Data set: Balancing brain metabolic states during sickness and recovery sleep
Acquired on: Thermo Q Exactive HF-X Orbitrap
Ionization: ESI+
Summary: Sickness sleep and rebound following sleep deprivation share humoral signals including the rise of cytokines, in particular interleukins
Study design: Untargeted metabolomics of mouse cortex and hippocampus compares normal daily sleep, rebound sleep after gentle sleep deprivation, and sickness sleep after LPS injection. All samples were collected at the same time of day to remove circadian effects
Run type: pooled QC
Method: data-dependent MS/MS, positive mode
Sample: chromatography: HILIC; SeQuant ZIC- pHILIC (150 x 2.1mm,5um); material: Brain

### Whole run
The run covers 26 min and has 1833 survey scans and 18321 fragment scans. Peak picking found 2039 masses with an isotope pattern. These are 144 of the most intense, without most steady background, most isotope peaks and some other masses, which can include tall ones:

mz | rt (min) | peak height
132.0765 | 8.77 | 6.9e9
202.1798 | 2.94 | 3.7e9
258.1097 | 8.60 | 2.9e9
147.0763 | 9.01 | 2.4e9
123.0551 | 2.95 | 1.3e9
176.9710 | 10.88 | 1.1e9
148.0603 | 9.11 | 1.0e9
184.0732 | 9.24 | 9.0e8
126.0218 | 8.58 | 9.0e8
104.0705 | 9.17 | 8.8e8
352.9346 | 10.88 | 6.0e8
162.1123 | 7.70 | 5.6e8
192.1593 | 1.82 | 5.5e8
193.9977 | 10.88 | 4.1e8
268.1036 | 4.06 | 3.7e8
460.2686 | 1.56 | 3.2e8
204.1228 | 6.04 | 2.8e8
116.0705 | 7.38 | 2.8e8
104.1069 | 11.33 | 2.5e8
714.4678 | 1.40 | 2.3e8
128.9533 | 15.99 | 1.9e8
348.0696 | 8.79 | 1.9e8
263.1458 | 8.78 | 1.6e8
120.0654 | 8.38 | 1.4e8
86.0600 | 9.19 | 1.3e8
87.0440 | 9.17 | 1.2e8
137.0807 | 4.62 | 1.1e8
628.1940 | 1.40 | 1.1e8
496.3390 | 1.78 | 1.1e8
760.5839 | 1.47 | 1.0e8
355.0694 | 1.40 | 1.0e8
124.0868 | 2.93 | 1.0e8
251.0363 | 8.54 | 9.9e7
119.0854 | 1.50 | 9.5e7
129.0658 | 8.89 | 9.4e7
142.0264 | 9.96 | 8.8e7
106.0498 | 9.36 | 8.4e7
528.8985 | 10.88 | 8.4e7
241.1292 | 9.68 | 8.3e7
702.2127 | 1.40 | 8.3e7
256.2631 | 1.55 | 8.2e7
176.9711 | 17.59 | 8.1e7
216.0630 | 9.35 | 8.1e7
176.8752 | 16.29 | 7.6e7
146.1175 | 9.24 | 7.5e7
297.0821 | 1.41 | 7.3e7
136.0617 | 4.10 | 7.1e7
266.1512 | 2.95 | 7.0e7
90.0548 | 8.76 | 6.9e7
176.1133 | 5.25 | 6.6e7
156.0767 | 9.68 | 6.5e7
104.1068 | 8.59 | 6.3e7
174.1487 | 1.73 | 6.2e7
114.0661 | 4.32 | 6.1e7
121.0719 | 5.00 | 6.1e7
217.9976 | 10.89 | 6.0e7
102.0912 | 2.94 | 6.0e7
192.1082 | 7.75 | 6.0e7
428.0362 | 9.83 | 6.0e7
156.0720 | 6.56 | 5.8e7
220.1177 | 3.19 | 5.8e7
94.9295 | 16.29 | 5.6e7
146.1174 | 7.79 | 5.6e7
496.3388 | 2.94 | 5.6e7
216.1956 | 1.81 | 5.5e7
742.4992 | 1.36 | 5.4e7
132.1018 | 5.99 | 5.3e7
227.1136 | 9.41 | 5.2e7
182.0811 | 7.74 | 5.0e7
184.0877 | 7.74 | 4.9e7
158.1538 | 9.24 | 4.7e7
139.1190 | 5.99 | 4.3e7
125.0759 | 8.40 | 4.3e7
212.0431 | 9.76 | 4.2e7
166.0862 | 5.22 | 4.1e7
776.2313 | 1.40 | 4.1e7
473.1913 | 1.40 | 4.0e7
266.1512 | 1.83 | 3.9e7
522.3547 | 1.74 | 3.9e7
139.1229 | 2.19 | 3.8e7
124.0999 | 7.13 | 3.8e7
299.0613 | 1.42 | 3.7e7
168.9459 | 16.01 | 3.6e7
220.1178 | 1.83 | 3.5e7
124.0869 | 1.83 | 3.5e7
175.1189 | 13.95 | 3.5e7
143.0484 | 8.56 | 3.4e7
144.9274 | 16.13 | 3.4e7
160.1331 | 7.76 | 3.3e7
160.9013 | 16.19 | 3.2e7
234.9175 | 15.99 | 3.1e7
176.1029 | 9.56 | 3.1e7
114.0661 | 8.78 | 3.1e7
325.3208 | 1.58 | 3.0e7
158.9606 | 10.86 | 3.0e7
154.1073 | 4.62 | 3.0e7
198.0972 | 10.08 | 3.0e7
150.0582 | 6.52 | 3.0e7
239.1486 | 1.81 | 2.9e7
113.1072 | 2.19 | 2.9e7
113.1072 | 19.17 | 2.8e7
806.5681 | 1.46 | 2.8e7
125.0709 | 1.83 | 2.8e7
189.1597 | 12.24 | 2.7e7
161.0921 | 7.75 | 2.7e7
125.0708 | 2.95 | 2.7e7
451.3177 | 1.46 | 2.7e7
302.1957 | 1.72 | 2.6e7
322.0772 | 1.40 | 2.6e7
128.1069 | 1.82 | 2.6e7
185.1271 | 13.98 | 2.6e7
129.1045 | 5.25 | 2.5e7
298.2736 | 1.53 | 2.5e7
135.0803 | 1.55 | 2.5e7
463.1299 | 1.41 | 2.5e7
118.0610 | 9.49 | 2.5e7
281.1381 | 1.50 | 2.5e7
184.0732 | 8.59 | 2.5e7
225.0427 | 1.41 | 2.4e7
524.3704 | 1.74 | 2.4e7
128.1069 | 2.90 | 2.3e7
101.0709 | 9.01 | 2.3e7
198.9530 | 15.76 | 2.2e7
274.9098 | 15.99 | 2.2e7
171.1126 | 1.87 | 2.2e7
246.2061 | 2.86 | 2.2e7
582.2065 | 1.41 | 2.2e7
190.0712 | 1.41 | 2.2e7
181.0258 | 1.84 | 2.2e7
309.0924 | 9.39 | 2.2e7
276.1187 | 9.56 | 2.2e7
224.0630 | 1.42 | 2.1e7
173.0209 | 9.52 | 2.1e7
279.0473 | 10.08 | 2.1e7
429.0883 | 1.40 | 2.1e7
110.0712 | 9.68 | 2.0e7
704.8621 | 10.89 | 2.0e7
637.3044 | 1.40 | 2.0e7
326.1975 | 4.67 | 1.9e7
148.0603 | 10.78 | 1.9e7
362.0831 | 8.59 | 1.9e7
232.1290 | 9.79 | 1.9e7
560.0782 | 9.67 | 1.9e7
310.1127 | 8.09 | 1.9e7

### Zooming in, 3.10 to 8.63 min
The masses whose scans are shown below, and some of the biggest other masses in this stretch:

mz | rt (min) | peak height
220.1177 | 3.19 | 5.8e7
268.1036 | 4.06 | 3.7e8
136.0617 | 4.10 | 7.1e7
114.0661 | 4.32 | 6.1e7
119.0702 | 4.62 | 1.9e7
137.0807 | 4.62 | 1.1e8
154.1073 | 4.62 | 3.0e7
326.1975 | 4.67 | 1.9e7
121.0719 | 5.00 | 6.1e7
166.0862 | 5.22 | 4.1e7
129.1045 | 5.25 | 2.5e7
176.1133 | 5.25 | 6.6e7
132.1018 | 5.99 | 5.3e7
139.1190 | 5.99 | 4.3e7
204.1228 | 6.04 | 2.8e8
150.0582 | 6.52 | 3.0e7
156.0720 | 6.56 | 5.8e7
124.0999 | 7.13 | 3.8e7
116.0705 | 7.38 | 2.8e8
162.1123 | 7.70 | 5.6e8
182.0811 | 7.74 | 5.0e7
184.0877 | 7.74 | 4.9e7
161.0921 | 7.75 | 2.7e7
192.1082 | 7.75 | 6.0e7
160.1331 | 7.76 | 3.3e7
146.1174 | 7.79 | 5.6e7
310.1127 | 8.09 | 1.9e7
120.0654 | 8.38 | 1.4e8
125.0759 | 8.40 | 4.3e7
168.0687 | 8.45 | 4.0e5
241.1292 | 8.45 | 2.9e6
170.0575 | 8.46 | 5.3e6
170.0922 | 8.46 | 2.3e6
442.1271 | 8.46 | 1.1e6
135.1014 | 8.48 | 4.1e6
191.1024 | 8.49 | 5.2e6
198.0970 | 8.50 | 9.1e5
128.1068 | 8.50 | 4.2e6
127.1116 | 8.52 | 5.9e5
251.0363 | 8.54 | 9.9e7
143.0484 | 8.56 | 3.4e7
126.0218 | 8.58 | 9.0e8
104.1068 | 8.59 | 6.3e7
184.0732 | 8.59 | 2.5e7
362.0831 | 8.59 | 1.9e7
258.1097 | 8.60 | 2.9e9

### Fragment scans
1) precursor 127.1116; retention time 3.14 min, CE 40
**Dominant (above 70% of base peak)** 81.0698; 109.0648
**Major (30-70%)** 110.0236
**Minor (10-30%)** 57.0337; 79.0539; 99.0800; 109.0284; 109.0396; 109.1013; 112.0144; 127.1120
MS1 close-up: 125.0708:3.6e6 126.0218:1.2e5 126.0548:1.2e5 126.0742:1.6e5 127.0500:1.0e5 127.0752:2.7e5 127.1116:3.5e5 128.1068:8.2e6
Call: Composition C8H15O+; not identified further. Another ion of the same compound would help confirm this. The spectrum may be mixed.

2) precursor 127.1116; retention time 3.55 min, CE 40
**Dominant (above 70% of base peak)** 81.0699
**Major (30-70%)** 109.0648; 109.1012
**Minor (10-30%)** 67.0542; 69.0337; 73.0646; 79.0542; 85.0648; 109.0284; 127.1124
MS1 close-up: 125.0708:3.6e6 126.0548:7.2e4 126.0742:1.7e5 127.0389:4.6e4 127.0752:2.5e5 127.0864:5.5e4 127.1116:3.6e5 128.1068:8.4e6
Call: Composition C8H15O+; not identified further. Possibly formed in the source.
Annotated peaks: 67.0542 = C5H7+ | 69.0337 = C4H5O+ | 73.0646 = C4H9O+ | 79.0542 = C6H7+ | 81.0699 = C6H9+ | 85.0648 = C5H9O+ | 109.1012 = C8H13+ | 127.1124 = C8H15O+ precursor

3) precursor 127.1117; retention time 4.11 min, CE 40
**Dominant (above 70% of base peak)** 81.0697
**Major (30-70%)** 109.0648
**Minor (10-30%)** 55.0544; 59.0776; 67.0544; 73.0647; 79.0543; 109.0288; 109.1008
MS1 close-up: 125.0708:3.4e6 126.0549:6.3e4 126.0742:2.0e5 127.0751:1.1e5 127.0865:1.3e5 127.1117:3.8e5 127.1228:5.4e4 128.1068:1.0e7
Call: Likely formula C8H14O ([M+H]+, ion C8H15O+).
Annotated peaks: 55.0544 = C4H7+ | 67.0544 = C5H7+ | 73.0647 = C4H9O+ | 79.0543 = C6H7+ | 81.0697 = C6H9+ | 109.1008 = C8H13+

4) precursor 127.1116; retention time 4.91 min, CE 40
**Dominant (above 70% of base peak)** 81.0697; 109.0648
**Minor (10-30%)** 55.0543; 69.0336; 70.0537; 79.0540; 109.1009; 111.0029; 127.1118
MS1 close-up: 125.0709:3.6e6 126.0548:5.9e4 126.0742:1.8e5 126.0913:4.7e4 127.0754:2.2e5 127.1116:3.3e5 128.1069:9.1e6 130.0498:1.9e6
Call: Composition C8H15O+; not identified further. Possibly formed in the source.
Annotated peaks: 55.0543 = C4H7+ | 69.0336 = C4H5O+ | 79.0540 = C6H7+ | 81.0697 = C6H9+ | 109.1009 = C8H13+ | 127.1118 = C8H15O+ precursor

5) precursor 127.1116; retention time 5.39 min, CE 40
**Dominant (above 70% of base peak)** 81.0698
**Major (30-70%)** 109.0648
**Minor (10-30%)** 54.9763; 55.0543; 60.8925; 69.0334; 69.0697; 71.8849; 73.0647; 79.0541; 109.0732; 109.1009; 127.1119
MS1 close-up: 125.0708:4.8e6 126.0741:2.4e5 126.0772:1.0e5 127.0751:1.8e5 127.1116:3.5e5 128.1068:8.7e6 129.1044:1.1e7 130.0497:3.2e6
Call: Composition C8H15O+; not identified further. Possibly formed in the source.
Annotated peaks: 55.0543 = C4H7+ | 69.0334 = C4H5O+ | 69.0697 = C5H9+ | 73.0647 = C4H9O+ | 79.0541 = C6H7+ | 81.0698 = C6H9+ | 109.1009 = C8H13+ | 127.1119 = C8H15O+ precursor

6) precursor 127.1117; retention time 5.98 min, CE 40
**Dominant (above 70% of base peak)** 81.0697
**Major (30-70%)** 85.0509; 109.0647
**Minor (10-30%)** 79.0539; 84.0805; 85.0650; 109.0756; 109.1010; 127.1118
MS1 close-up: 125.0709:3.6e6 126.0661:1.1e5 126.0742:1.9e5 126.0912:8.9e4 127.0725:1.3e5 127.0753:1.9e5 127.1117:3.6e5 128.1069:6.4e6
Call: Losses from the precursor: C2H6O to 81.0697. By mass alone: 109.1010 C8H13+, 85.0650 C5H9O+, 84.0805 C5H10N+, 81.0697 C6H9+. Possible markers: 84.0805 (lysine or pipecolate immonium). No confident formula. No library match. The spectrum may be mixed.

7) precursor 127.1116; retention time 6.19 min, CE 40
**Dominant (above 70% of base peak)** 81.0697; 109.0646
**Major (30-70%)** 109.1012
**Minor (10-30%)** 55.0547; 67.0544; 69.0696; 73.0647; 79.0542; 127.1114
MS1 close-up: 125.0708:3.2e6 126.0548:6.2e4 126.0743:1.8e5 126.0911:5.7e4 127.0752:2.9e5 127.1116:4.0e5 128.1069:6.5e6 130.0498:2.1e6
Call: Composition C8H15O+; not identified further.
Annotated peaks: 55.0547 = C4H7+ | 67.0544 = C5H7+ | 69.0696 = C5H9+ | 73.0647 = C4H9O+ | 79.0542 = C6H7+ | 81.0697 = C6H9+ | 109.1012 = C8H13+ | 127.1114 = C8H15O+ precursor

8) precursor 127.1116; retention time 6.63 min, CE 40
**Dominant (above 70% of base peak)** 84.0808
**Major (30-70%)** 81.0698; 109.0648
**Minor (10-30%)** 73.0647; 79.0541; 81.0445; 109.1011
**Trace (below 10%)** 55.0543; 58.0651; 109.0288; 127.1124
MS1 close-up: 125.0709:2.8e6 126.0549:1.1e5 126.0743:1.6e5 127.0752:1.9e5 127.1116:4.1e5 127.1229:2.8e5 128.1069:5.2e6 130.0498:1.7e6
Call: Losses from the precursor: C2H6O to 81.0698. By mass alone: 109.1011 C8H13+, 84.0808 C5H10N+, 81.0698 C6H9+, 73.0647 C4H9O+, 58.0651 C3H8N+, 55.0543 C4H7+. Possible markers: 84.0808 (lysine or pipecolate immonium). No confident formula. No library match. The spectrum may be mixed.

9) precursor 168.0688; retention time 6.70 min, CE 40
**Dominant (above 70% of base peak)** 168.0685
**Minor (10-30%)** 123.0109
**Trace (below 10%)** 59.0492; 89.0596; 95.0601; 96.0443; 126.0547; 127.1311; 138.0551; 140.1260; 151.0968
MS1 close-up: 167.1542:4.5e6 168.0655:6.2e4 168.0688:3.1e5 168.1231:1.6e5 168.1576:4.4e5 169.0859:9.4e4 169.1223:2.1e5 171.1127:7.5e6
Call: Composition C5H14NO3S+; not identified further. Another ion of the same compound would help confirm this.
Annotated peaks: 59.0492 = C3H7O+ | 89.0596 = C4H9O2+ | 96.0443 = C5H6NO+ | 123.0109 = C3H7O3S+ | 168.0685 = C5H14NO3S+ precursor

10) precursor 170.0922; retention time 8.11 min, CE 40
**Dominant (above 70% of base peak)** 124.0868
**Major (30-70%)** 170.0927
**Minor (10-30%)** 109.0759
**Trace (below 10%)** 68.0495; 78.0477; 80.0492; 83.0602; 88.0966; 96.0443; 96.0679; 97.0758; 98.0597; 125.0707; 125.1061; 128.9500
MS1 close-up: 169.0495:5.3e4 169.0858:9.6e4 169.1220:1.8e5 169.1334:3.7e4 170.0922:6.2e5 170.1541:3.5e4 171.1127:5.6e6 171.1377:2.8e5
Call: [M+H]+ of C7H11N3O2; best candidate, uncertain: 1-Methyl-L-histidine, Cn1cnc(CC(N)C(=O)O)c1. Class: Carboxylic acids and derivatives.
Annotated peaks: 83.0602 = C4H7N2+ | 109.0759 = C6H9N2+ | 124.0868 = C6H10N3+ | 170.0927 = C7H12N3O2+ precursor
Chance of each structure for C7H11N3O2 [M+H]+: 1-Methyl-L-histidine, Cn1cnc(CC(N)C(=O)O)c1: 0.59 | 3-methylhistidine, Cn1cncc1CC(N)C(=O)O: 0.04 | something else: 0.37

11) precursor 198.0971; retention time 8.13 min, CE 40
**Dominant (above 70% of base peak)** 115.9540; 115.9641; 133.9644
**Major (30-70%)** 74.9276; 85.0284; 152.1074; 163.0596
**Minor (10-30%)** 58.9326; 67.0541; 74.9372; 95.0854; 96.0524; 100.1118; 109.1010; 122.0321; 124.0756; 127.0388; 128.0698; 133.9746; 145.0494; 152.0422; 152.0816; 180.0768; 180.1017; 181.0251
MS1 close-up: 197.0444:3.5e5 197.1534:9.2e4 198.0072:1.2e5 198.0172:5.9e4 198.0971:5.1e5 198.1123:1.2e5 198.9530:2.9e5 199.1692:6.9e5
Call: Composition C6H16NO6+; not identified further. Another ion of the same compound would help confirm this. Much of the strong signal is not assigned to this ion.

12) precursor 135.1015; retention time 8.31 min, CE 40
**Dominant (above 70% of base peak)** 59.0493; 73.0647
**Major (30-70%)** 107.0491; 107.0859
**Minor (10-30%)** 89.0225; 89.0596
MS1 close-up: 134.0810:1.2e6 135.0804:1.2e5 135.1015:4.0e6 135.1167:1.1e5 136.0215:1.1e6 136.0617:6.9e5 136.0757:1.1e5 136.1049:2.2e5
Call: Likely formula C6H14O3 ([M+H]+, ion C6H15O3+).
Annotated peaks: 59.0493 = C3H7O+ | 73.0647 = C4H9O+ | 89.0596 = C4H9O2+
Chance of each structure for C6H14O3 [M+H]+: 2-(2-Ethoxyethoxy)ethanol, CCOCCOCCO: 0.26 | something else: 0.74

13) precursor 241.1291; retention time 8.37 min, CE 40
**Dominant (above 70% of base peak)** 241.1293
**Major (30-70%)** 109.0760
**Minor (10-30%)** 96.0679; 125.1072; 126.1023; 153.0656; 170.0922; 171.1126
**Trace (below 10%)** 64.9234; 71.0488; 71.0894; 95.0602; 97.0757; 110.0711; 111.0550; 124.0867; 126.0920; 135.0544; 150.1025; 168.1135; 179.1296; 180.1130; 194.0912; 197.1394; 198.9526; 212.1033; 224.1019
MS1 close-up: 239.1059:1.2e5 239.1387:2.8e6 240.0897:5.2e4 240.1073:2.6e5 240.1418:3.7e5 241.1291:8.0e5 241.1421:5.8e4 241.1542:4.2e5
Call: Putatively Anserine (C10H16N4O3, [M+H]+): O=C(CCN)NC(Cc1cncn1C)C(=O)O. Belongs to Peptidomimetics.
Annotated peaks: 95.0602 = C5H7N2+ | 97.0757 = C5H9N2+ | 109.0760 = C6H9N2+ | 110.0711 = C5H8N3+ histidine immonium | 111.0550 = C5H7N2O+ | 124.0867 = C6H10N3+ | 126.1023 = C6H12N3+ | 135.0544 = C7H7N2O+ | 150.1025 = C8H12N3+ | 153.0656 = C7H9N2O2+ | 168.1135 = C8H14N3O+ | 170.0922 = C7H12N3O2+ | 179.1296 = C9H15N4+ | 180.1130 = C9H14N3O+ | 194.0912 = C9H12N3O2+ | 197.1394 = C9H17N4O+ | 212.1033 = C9H14N3O3+ | 224.1019 = C10H14N3O3+ | 241.1293 = C10H17N4O3+ precursor

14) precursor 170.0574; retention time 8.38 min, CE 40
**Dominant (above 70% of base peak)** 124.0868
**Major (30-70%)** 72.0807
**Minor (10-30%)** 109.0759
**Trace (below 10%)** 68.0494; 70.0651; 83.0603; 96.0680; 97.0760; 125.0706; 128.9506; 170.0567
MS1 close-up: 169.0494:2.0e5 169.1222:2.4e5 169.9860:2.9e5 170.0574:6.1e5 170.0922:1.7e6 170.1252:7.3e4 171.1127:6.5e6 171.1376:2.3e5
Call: Composition C6H13KNO2+; not identified further. Another ion of the same compound would help confirm this. Much of the strong signal is not assigned to this ion. The spectrum may be mixed.

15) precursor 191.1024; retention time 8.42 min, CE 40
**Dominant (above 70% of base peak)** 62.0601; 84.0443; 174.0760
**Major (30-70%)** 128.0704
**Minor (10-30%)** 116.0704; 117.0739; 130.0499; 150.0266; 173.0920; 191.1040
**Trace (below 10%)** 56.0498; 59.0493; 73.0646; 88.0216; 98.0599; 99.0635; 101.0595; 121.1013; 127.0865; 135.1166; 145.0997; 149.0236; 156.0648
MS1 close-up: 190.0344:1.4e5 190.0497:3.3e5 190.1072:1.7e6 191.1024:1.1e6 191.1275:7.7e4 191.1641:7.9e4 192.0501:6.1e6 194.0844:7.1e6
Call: [M+H]+ of C7H14N2O4; best candidate, uncertain: n5-(2-hydroxyethyl)-l-glutamine, NC(CCC(=O)NCCO)C(=O)O. Class: Carboxylic acids and derivatives.
Annotated peaks: 59.0493 = C3H7O+ | 62.0601 = C2H8NO+ | 84.0443 = C4H6NO+ | 98.0599 = C5H8NO+ | 116.0704 = C5H10NO2+ | 127.0865 = C6H11N2O+ | 128.0704 = C6H10NO2+ | 130.0499 = C5H8NO3+ | 173.0920 = C7H13N2O3+ | 174.0760 = C7H12NO4+ | 191.1040 = C7H15N2O4+ precursor
Chance of each structure for C7H14N2O4 [M+H]+: n5-(2-hydroxyethyl)-l-glutamine, NC(CCC(=O)NCCO)C(=O)O: 0.63 | 2-amino-5-(2-aminoethoxy)-5-oxopentanoic acid, NCCOC(=O)CCC(N)C(=O)O: 0.12 | something else: 0.25

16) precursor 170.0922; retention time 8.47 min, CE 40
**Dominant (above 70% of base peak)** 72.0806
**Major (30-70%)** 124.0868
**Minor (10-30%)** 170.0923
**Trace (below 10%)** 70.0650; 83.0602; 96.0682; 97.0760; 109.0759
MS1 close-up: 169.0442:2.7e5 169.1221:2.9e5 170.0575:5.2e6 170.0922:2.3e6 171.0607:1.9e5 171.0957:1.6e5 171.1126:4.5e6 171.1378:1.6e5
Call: Likely formula C7H11N3O2 ([M+H]+, ion C7H12N3O2+). The spectrum may be mixed.
Annotated peaks: 72.0806 = C4H10N+ | 109.0759 = C6H9N2+ | 124.0868 = C6H10N3+ | 170.0923 = C7H12N3O2+ precursor
Chance of each structure for C7H11N3O2 [M+H]+: 1-Methyl-L-histidine, Cn1cnc(CC(N)C(=O)O)c1: 0.22 | something else: 0.78

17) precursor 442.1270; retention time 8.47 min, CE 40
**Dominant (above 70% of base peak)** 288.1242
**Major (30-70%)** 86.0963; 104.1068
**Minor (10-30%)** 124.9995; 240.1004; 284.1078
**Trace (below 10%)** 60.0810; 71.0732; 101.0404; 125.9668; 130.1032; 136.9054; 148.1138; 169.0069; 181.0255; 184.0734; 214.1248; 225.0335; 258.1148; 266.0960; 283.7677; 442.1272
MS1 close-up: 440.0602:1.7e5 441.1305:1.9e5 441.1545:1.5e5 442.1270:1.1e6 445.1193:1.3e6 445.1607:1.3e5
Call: By mass alone: 104.1068 C5H14NO+, 86.0963 C5H12N+, 60.0810 C3H10N+. Possible markers: 104.1068 (choline). No confident formula. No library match.

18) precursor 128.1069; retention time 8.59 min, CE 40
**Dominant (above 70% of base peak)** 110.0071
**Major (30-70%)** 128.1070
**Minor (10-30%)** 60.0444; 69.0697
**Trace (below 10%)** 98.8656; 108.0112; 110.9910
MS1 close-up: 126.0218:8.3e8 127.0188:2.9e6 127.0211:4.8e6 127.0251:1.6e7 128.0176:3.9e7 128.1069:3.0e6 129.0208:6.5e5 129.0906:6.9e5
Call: Best ion formula, uncertain: C7H14NO+. The spectrum may be mixed.

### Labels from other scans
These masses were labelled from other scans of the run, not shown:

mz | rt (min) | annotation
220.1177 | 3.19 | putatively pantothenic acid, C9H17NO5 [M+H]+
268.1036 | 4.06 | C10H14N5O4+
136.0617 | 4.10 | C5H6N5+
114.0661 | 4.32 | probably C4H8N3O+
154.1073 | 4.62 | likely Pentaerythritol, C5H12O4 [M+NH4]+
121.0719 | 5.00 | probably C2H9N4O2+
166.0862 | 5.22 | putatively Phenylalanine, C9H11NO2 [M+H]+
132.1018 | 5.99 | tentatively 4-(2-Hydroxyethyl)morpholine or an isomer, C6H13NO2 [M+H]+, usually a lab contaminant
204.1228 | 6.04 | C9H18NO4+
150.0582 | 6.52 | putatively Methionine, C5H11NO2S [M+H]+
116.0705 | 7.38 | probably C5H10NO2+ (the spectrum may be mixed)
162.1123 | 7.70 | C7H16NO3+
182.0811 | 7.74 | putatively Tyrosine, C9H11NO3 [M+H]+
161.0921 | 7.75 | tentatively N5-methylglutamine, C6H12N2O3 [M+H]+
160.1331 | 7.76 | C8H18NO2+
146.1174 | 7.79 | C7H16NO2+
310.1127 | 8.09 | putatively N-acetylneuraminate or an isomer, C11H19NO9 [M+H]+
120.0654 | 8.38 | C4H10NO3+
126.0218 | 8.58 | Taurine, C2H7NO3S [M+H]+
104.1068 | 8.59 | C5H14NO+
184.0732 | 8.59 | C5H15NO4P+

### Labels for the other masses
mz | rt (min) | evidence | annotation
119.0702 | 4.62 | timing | probably [M+H-H2O]+ of the molecule that gives 154.1073 (likely Pentaerythritol)
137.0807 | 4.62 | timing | probably [M+H]+ of the molecule that gives 154.1073 (likely Pentaerythritol)
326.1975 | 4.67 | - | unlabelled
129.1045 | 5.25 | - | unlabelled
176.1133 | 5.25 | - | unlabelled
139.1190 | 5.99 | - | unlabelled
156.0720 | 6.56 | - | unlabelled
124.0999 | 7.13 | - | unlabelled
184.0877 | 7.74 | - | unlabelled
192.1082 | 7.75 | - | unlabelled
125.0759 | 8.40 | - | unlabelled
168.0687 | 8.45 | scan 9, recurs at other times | probably C5H14NO3S+ (perhaps background, or a peak's tail)
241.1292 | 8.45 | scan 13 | putatively Anserine, C10H16N4O3 [M+H]+
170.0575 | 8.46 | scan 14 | probably C6H13KNO2+ (the spectrum may be mixed)
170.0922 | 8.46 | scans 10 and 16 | tentatively 1-Methyl-L-histidine, C7H11N3O2 [M+H]+
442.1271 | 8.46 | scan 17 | unlabelled
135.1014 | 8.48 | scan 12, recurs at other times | probably C6H14O3 [M+H]+ (perhaps background, or a peak's tail)
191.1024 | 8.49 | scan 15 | tentatively n5-(2-hydroxyethyl)-l-glutamine, C7H14N2O4 [M+H]+
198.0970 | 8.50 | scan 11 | probably C6H16NO6+ (the spectrum may be mixed)
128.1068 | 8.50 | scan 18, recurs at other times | tentatively C7H14NO+ (the spectrum may be mixed) (perhaps background, or a peak's tail)
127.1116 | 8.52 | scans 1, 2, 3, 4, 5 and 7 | probably C8H14O [M+H]+
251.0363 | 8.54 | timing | probably [2M+H]+ of the molecule that gives 126.0218 (Taurine)
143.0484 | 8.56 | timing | probably [M+NH4]+ of the molecule that gives 126.0218 (Taurine)
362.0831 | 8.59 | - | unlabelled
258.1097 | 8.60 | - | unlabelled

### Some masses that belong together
- At 4.62 min, 3 masses probably come from one molecule, likely Pentaerythritol (C5H12O4): 154.1073 [M+NH4]+, 137.0807 [M+H]+ and 119.0702 [M+H-H2O]+.
- At 8.58 min, 3 masses probably come from one molecule, Taurine (C2H7NO3S): 126.0218 [M+H]+, 143.0484 [M+NH4]+ and 251.0363 [2M+H]+.